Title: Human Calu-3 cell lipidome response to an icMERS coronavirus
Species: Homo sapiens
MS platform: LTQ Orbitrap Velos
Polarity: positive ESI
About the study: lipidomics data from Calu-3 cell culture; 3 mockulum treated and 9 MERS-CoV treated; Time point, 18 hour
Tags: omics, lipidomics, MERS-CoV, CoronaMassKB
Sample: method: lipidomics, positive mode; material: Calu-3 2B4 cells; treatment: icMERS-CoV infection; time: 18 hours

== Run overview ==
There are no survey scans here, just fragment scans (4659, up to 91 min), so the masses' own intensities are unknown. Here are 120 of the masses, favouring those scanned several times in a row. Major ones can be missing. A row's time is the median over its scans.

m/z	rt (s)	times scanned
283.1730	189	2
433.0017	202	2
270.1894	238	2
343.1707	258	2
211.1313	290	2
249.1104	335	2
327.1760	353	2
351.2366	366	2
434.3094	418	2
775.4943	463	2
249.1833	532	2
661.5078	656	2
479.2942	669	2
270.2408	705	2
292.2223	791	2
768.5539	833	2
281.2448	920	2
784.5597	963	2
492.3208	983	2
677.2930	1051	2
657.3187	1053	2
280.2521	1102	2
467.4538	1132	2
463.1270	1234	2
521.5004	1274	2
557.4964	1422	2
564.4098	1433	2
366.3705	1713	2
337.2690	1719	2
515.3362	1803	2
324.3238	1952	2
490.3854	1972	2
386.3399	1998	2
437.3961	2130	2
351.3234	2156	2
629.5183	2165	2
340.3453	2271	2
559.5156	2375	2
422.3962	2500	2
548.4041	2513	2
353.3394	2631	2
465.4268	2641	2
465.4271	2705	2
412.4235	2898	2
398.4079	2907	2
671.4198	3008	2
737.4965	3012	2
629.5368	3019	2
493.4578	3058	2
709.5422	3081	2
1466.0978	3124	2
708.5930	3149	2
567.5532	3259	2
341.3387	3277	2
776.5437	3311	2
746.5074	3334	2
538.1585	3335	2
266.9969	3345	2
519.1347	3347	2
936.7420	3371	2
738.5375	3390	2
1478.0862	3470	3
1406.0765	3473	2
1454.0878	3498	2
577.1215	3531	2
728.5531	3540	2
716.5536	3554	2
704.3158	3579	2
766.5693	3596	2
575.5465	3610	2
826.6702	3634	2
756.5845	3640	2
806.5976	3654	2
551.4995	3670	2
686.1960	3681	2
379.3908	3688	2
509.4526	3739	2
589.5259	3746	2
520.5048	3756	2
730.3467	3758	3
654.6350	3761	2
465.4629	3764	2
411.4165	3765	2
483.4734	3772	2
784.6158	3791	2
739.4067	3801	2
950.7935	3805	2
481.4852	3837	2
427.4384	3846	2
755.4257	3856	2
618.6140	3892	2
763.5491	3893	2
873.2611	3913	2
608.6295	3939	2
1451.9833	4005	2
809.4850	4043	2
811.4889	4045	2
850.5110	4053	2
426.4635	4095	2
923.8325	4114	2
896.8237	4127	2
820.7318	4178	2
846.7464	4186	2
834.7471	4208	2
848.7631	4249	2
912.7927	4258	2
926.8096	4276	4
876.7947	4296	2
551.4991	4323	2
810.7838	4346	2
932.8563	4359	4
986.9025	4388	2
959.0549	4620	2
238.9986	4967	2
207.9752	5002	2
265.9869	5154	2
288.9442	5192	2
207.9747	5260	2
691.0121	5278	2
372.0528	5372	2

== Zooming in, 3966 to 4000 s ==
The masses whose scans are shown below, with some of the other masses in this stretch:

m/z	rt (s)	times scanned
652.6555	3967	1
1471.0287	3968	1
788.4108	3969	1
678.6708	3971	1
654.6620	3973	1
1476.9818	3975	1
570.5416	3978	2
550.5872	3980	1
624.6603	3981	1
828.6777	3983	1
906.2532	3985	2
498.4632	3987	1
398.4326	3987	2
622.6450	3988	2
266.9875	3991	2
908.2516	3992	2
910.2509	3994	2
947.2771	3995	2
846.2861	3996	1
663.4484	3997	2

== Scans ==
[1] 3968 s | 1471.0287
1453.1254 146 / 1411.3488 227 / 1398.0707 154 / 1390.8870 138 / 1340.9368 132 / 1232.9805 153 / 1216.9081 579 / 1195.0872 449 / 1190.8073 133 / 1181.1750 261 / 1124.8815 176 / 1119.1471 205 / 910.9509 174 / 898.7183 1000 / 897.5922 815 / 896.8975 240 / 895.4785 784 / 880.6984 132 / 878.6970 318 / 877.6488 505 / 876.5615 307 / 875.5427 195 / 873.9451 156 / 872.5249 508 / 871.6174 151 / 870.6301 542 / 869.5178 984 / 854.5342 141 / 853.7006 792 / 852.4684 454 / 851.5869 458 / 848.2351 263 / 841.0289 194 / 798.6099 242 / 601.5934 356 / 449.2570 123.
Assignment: Tentative composition C81H150NO17P2+. Much of the strong signal is not assigned to this ion.

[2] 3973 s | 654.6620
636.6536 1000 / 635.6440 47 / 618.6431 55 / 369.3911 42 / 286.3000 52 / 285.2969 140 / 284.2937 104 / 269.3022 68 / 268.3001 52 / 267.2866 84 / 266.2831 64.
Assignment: Tentative composition C42H86NO3+. The selected precursor is its M+2 isotope peak.

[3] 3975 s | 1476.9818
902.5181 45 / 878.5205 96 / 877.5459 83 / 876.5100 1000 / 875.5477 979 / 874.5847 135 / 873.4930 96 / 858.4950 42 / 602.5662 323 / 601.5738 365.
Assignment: Tentative composition C81H146NaO17P2+. The selected precursor is its M+1 isotope peak.

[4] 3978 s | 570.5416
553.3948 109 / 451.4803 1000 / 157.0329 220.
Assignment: The ion is C35H72NO4+. This scan alone may not settle the call. Much of the strong signal is not assigned to this ion.

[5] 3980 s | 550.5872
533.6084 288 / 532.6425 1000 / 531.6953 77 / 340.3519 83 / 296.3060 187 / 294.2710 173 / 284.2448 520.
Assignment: The ion is C37H76NO+. This scan alone may not settle the call.

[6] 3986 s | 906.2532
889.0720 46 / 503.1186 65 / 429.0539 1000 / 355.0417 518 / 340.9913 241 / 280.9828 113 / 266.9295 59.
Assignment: Likely siloxane background ion. This scan alone may not settle the call. (p = 0.93)

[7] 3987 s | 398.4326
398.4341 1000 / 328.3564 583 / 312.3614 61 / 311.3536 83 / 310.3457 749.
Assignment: Assigned product ions: 328.3564 C21H46NO+, 312.3614 C21H46N+, 310.3457 C21H44N+. The ion is C26H56NO+. (p = 0.99)

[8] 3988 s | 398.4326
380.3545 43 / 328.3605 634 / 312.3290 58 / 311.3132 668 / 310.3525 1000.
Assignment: The ion is C26H56NO+. This scan alone may not settle the call. Much of the strong signal is not assigned to this ion.

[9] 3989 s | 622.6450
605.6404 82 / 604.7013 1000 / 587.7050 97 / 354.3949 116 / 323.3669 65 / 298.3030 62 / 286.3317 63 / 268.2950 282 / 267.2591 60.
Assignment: The ion is C41H84NO2+. This scan alone may not settle the call. Much of the strong signal is not assigned to this ion.

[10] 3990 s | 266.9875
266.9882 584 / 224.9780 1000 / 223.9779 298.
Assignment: Likely inorganic or metal-containing ion. (p = 0.80)

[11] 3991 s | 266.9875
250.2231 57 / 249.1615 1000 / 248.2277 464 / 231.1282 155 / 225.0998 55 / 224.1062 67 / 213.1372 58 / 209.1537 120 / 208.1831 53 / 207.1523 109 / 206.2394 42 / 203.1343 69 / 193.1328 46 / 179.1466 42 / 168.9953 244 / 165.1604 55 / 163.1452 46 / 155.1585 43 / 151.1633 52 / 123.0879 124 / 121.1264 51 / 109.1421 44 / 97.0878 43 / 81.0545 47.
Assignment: Likely inorganic or metal-containing ion. This scan alone may not settle the call. (p = 0.78)

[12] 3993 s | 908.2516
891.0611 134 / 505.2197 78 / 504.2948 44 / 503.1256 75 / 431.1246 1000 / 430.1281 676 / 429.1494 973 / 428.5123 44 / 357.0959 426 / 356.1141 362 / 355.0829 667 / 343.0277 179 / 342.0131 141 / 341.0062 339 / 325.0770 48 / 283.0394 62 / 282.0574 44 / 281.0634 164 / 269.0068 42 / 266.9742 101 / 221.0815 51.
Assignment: Likely siloxane background ion. This scan alone may not settle the call. (p = 0.93)

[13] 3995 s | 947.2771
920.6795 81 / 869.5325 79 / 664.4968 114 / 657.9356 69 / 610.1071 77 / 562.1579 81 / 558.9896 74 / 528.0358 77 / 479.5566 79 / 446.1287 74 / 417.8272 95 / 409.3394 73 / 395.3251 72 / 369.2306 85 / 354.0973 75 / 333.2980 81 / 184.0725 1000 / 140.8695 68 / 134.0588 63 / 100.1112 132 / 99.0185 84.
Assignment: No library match. No confident formula. Fragments with one fitting formula: 100.1112 C6H14N+, 99.0185 C3H3N2O2+.

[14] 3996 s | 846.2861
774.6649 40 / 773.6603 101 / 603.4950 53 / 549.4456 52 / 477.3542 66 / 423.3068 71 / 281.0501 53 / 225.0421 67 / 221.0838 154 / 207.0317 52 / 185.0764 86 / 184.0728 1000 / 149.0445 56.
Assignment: Likely siloxane background ion. This scan alone may not settle the call. (p = 0.93)

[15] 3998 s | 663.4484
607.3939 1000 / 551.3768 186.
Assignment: The ion is C42H64O4P+. This scan alone may not settle the call.

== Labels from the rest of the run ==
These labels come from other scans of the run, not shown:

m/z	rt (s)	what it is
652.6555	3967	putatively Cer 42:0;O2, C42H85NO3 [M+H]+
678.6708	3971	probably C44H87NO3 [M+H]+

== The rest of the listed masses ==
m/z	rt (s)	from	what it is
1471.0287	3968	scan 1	tentatively C81H150NO17P2+ (the spectrum may be mixed)
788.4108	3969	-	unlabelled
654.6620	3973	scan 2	perhaps an isotope peak of C42H86NO3+
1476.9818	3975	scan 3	perhaps an isotope peak of C81H146NaO17P2+
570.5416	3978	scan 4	probably C35H72NO4+ (the spectrum may be mixed)
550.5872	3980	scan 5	probably C37H76NO+
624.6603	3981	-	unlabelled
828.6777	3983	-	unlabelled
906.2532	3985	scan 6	probably a siloxane background ion
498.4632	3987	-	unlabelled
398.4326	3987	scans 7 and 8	C26H56NO+
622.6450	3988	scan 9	probably C41H84NO2+ (the spectrum may be mixed)
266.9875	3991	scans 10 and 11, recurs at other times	probably an inorganic or metal-containing ion (perhaps background, or a peak's tail)
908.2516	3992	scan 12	probably a siloxane background ion
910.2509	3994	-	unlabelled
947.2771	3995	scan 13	unlabelled
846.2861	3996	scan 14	probably a siloxane background ion
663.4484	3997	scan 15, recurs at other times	probably C42H64O4P+ (perhaps background, or a peak's tail)